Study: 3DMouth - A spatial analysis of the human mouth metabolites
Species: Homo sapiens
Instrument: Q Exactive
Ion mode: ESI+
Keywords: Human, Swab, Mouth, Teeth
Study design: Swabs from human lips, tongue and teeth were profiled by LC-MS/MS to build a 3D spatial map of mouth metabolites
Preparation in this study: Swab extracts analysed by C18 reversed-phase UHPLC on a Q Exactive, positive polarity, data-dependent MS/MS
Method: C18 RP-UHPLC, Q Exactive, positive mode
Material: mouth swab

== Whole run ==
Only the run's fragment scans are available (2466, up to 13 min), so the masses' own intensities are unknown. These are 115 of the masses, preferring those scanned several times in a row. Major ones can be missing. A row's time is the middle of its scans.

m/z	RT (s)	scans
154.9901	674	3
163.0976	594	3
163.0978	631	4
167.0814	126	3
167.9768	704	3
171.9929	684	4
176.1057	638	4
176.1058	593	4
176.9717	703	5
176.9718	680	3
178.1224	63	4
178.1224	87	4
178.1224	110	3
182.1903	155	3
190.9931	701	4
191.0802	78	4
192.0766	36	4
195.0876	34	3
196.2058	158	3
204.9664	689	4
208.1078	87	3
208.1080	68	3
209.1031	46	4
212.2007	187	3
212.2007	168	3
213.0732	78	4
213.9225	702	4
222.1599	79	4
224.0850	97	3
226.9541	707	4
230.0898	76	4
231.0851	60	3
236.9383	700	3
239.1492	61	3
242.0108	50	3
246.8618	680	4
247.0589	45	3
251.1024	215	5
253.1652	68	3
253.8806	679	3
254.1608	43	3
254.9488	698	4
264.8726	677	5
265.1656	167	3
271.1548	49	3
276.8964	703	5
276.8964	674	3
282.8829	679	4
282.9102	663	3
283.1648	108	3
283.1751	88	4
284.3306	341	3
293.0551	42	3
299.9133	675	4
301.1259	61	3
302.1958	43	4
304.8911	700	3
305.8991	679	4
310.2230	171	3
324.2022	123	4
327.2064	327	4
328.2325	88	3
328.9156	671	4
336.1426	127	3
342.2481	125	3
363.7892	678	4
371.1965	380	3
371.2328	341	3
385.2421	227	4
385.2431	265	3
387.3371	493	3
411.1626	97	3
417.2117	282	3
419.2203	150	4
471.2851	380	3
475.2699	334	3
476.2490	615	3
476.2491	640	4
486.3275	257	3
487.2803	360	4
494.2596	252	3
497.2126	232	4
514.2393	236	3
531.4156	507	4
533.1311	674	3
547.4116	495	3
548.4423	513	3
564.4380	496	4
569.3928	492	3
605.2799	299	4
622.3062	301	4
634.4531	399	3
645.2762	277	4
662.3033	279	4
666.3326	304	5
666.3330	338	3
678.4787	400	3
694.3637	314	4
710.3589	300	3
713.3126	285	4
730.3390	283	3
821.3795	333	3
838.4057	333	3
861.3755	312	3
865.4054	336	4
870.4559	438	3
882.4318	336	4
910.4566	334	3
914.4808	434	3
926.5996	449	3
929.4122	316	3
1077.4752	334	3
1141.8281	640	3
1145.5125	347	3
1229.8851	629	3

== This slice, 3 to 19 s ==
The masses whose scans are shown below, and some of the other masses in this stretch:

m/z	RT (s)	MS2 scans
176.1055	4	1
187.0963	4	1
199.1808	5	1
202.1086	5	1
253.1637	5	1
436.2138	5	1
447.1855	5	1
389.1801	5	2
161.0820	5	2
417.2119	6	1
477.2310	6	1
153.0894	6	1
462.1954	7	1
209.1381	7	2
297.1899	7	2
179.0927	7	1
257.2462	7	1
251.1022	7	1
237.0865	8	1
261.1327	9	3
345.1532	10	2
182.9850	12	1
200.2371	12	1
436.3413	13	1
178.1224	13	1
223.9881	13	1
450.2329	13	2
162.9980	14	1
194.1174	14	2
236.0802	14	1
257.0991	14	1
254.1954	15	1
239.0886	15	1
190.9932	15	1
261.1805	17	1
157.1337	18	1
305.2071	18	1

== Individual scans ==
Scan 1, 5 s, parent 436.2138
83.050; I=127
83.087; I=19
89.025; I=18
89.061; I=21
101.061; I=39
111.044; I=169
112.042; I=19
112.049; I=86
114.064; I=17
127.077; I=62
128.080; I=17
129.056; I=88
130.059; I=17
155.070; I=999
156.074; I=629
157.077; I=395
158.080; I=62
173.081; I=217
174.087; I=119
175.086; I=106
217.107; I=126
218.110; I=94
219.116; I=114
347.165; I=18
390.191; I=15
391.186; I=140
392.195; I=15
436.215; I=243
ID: Likely magnesium adduct ion: MgC16H34N3O9+.

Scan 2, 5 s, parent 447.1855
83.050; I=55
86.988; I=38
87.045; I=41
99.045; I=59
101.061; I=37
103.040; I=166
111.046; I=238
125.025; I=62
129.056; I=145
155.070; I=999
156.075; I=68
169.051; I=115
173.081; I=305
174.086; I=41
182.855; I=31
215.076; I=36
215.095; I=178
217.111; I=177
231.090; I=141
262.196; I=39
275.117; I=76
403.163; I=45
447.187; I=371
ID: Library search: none. No confident formula. Fragments with one fitting formula: 111.046 C6H7O2+, 83.050 C5H7O+.

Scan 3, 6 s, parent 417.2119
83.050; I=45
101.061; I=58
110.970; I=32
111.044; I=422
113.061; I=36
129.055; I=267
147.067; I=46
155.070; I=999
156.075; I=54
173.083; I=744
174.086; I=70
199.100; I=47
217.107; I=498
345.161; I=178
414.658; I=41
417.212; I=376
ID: Assigned product ions: 217.107 C10H17O5+, 147.067 C6H11O4+, 129.055 C6H9O3+, 111.044 C6H7O2+, 101.061 C5H9O2+, 83.050 C5H7O+. Ion C20H33O9+, likely [M+H]+ of C20H32O9; structure open.
Ranked candidates for C20H32O9 [M+H]+: O=C1CCCCC(=O)OCCOCCOC(=O)CCCCC(=O)OCCCCO1 (in silico), p=0.12 | CC1CCOC(=O)CCCCC(=O)OCCOCCOC(=O)CCCCC(=O)O1 (in silico), p=0.03 | not listed, p=0.85

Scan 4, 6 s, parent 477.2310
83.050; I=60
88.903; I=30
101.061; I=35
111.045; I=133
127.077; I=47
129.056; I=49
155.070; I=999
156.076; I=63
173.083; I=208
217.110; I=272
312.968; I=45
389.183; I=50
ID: Peaks explained: 389.183 C18H29O9+, 129.056 C6H9O3+, 111.045 C6H7O2+, 83.050 C5H7O+. Ion C22H37O11+, likely [M+H]+ of C22H36O11; structure open.
Ranked candidates for C22H36O11 [M+H]+: O=C1CCCCC(=O)OCCOCCOC(=O)CCCCC(=O)OCCOCCOCCO1 (in silico), p=0.20 | not listed, p=0.80

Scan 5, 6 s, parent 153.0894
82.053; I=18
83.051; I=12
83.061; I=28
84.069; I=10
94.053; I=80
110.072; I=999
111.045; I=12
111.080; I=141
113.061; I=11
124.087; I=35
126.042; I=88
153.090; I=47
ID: Ion C9H13O2+, likely [M+H]+ of C9H12O2; structure open.

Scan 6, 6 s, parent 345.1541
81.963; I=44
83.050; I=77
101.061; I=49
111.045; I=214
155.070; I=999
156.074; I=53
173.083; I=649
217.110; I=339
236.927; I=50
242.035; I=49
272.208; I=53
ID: Tentative composition C16H25O8+. Possibly formed in the source.

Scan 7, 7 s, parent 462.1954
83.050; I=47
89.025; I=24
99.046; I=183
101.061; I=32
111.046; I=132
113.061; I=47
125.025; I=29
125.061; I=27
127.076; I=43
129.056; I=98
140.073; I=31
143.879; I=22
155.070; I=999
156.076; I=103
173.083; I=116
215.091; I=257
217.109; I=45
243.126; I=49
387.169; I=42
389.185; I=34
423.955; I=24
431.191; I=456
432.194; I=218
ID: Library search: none. Formula candidates: C18H33NNaO11+, score 0.10. Fragments with one fitting formula: 111.046 C6H7O2+, 99.046 C5H7O2+.

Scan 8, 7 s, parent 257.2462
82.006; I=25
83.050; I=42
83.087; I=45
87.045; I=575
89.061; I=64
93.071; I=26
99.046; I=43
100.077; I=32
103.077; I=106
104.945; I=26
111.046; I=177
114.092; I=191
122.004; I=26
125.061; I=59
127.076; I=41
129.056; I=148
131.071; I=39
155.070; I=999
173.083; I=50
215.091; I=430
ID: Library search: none. No confident formula. Fragments with one fitting formula: 87.045 C4H7O2+.

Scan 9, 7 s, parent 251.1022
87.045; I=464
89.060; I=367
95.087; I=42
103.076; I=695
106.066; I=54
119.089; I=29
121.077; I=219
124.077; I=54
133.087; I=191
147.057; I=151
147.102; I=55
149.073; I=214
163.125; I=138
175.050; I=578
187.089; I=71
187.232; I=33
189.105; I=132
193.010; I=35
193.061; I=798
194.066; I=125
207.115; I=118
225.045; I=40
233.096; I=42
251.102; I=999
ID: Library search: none. Formula candidates: C12H15N2O4+, score 0.64. Top candidate: [M+H]+ of C12H14N2O4. If C12H15N2O4+: assigned ions: 193.061 C9H9N2O3+, 175.050 C9H7N2O2+, 121.077 C7H9N2+, 103.076 C5H11O2+, 89.060 C4H9O2+, 87.045 C4H7O2+.

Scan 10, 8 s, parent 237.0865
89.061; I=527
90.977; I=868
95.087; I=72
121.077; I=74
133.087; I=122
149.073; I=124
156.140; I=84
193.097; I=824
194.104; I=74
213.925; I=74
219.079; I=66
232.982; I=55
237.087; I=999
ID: Tentative composition C11H13N2O4+. This spectrum alone may not be enough to confirm it.

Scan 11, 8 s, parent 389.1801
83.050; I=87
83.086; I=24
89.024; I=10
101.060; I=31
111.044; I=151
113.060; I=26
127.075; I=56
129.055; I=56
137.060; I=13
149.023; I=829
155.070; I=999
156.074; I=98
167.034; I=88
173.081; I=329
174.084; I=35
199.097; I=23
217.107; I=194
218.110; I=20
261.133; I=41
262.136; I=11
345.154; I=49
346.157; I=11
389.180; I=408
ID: Fragments: 217.107 C10H17O5+, 173.081 C8H13O4+, 167.034 C8H7O4+, 149.023 C8H5O3+, 111.044 C6H7O2+, 83.050 C5H7O+. Tentatively 1,4,7,14,17-pentaoxacyclotricosane-8,13,18,23-tetrone, O=C1CCCCC(=O)OCCOC(=O)CCCCC(=O)OCCOCCO1 (C18H28O9, [M+H]+).
Ranked candidates for C18H28O9 [M+H]+: 1,4,7,14,17-pentaoxacyclotricosane-8,13,18,23-tetrone, O=C1CCCCC(=O)OCCOC(=O)CCCCC(=O)OCCOCCO1, p=0.65 | not listed, p=0.35

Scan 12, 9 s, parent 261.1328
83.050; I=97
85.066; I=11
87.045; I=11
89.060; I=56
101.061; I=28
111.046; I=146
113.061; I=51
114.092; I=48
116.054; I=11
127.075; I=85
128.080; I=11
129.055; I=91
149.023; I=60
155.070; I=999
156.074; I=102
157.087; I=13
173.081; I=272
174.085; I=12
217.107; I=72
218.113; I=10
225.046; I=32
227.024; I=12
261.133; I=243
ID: Likely magnesium adduct ion: MgC12H19N3O2+.

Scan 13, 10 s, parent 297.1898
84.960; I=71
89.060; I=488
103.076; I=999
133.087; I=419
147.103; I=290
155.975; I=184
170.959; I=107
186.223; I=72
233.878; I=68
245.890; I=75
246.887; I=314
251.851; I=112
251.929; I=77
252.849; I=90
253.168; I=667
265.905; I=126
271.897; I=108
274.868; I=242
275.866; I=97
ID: Tentatively hexaethylene glycol monomethyl ether, COCCOCCOCCOCCOCCOCCO (C13H28O7, [M+H]+). This scan alone may not settle the call.
Ranked candidates for C13H28O7 [M+H]+: hexaethylene glycol monomethyl ether, COCCOCCOCCOCCOCCOCCO, p=0.51 | not listed, p=0.49

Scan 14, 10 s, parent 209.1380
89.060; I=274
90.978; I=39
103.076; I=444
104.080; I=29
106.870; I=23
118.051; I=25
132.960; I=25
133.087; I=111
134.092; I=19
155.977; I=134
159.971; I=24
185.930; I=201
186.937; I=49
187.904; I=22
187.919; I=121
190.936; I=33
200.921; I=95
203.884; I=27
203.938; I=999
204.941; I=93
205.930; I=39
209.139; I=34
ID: Fragments: 103.076 C5H11O2+, 89.060 C4H9O2+. Composition C9H21O5+; not identified further. Much of the strong signal is not assigned to this ion.

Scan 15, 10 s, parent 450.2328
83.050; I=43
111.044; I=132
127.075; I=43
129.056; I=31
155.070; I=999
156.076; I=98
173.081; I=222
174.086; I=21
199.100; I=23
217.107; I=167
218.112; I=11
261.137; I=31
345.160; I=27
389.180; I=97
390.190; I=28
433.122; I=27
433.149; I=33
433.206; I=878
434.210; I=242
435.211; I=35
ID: Assigned product ions: 433.206 C20H33O10+, 217.107 C10H17O5+, 173.081 C8H13O4+. Likely 1,4,7,14,17,20-hexaoxacyclohexacosane-8,13,21,26-tetrone, O=C1CCCCC(=O)OCCOCCOC(=O)CCCCC(=O)OCCOCCO1 (C20H32O10, [M+NH4]+). Likely class: Carboxylic acids and derivatives.
Ranked candidates for C20H32O10 [M+NH4]+: 1,4,7,14,17,20-hexaoxacyclohexacosane-8,13,21,26-tetrone, O=C1CCCCC(=O)OCCOCCOC(=O)CCCCC(=O)OCCOCCO1, p=0.74 | not listed, p=0.26

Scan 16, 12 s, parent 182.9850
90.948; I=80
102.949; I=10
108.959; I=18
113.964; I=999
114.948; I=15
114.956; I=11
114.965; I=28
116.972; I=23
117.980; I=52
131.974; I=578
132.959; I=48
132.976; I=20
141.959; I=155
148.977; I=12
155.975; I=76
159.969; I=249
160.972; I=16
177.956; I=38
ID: Likely inorganic or metal-containing ion.

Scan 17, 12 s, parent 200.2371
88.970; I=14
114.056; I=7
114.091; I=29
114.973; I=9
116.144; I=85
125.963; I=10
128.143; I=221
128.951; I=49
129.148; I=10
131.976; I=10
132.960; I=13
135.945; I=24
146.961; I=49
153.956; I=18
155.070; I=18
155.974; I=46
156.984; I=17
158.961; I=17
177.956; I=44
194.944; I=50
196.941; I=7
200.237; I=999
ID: Tentative composition C13H30N+. This scan alone may not settle the call.

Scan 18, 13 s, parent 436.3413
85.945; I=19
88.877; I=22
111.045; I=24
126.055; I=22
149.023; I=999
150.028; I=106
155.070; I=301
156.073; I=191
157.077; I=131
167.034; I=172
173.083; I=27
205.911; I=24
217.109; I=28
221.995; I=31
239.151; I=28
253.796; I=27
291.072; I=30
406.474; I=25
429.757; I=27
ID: Ion C26H46NO4+, likely [M+NH4]+ of C26H42O4; structure open. This scan alone may not settle the call.
Ranked candidates for C26H42O4 [M+NH4]+: Dinonyl phthalate, CCCCCCCCCOC(=O)c1ccccc1C(=O)OCCCCCCCCC, p=0.07 | dinonan-2-yl benzene-1,3-dicarboxylate, CCCCCCCC(C)OC(=O)c1cccc(C(=O)OC(C)CCCCCCC)c1, p=0.03 | not listed, p=0.90

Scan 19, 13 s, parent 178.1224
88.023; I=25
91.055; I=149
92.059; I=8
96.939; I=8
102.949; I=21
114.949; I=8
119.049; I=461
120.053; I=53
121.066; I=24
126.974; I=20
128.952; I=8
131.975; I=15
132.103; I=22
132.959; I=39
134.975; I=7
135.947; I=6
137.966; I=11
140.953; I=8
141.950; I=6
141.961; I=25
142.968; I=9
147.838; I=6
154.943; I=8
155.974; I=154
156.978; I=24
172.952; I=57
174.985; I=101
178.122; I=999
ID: Composition C11H16NO+; not identified further. This scan alone may not settle the call.

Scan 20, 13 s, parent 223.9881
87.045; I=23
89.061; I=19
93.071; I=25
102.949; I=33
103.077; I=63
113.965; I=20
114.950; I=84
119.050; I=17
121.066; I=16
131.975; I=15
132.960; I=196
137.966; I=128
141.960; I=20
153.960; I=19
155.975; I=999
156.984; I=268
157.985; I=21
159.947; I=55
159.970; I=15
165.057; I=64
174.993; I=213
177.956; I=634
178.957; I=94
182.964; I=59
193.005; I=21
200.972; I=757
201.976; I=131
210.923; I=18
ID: Likely inorganic or metal-containing ion.

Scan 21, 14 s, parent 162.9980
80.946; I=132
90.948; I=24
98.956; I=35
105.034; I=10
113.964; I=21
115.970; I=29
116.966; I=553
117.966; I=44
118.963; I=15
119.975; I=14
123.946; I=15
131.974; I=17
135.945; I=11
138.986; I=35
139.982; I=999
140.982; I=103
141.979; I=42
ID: Likely inorganic or metal-containing ion.

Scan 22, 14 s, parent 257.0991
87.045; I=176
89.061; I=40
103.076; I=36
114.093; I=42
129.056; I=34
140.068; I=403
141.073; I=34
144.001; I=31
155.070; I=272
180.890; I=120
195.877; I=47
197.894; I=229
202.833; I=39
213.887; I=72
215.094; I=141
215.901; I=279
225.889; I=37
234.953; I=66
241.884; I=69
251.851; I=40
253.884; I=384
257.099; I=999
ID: Composition C10H18NaO6+; not identified further. This ion alone may not settle the call. Much of the strong signal is not assigned to this ion.

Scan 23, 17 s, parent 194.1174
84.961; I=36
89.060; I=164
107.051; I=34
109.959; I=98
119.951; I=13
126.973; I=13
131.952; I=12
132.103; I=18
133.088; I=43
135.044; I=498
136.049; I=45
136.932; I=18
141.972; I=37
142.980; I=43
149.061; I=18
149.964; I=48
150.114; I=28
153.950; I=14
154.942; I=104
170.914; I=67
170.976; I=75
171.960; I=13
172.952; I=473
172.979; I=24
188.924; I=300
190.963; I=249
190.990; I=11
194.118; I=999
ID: Composition C11H16NO2+; not identified further. This scan alone may not settle the call.

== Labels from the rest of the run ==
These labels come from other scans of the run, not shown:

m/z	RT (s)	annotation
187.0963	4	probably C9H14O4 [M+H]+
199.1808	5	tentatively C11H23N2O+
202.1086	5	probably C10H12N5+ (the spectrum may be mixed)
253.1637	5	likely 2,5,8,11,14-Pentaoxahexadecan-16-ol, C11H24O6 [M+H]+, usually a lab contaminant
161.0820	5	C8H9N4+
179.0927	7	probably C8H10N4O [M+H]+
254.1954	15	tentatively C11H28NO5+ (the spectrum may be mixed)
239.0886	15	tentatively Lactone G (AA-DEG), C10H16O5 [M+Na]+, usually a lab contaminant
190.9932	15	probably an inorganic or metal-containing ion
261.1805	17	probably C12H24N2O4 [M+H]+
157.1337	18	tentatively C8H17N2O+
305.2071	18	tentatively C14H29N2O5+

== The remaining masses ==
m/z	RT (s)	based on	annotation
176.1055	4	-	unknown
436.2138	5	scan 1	probably a magnesium adduct ion
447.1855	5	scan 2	unknown
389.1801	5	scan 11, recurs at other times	tentatively 1,4,7,14,17-pentaoxacyclotricosane-8,13,18,23-tetrone, C18H28O9 [M+H]+, usually a lab contaminant (perhaps background, or a peak's tail)
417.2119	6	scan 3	probably C20H32O9 [M+H]+
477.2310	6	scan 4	probably C22H36O11 [M+H]+
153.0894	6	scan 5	probably C9H12O2 [M+H]+
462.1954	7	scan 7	unknown
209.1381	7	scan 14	probably C9H21O5+ (the spectrum may be mixed)
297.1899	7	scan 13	tentatively hexaethylene glycol monomethyl ether, C13H28O7 [M+H]+, usually a lab contaminant
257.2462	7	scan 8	unknown
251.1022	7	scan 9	unknown
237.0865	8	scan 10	tentatively C11H13N2O4+
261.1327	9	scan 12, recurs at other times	probably a magnesium adduct ion (perhaps background, or a peak's tail)
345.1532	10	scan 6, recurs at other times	tentatively C16H25O8+ (perhaps background, or a peak's tail)
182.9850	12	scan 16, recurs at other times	probably an inorganic or metal-containing ion (perhaps background, or a peak's tail)
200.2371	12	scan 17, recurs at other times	tentatively C13H30N+ (perhaps background, or a peak's tail)
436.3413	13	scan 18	probably C26H42O4 [M+NH4]+
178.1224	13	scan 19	probably C11H16NO+
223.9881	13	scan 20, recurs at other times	probably an inorganic or metal-containing ion (perhaps background, or a peak's tail)
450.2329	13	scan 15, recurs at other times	likely 1,4,7,14,17,20-hexaoxacyclohexacosane-8,13,21,26-tetrone, C20H32O10 [M+NH4]+, usually a lab contaminant (perhaps background, or a peak's tail)
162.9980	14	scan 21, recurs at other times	probably an inorganic or metal-containing ion (perhaps background, or a peak's tail)
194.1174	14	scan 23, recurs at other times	probably C11H16NO2+ (perhaps background, or a peak's tail)
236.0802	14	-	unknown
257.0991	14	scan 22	probably C10H18NaO6+ (the spectrum may be mixed)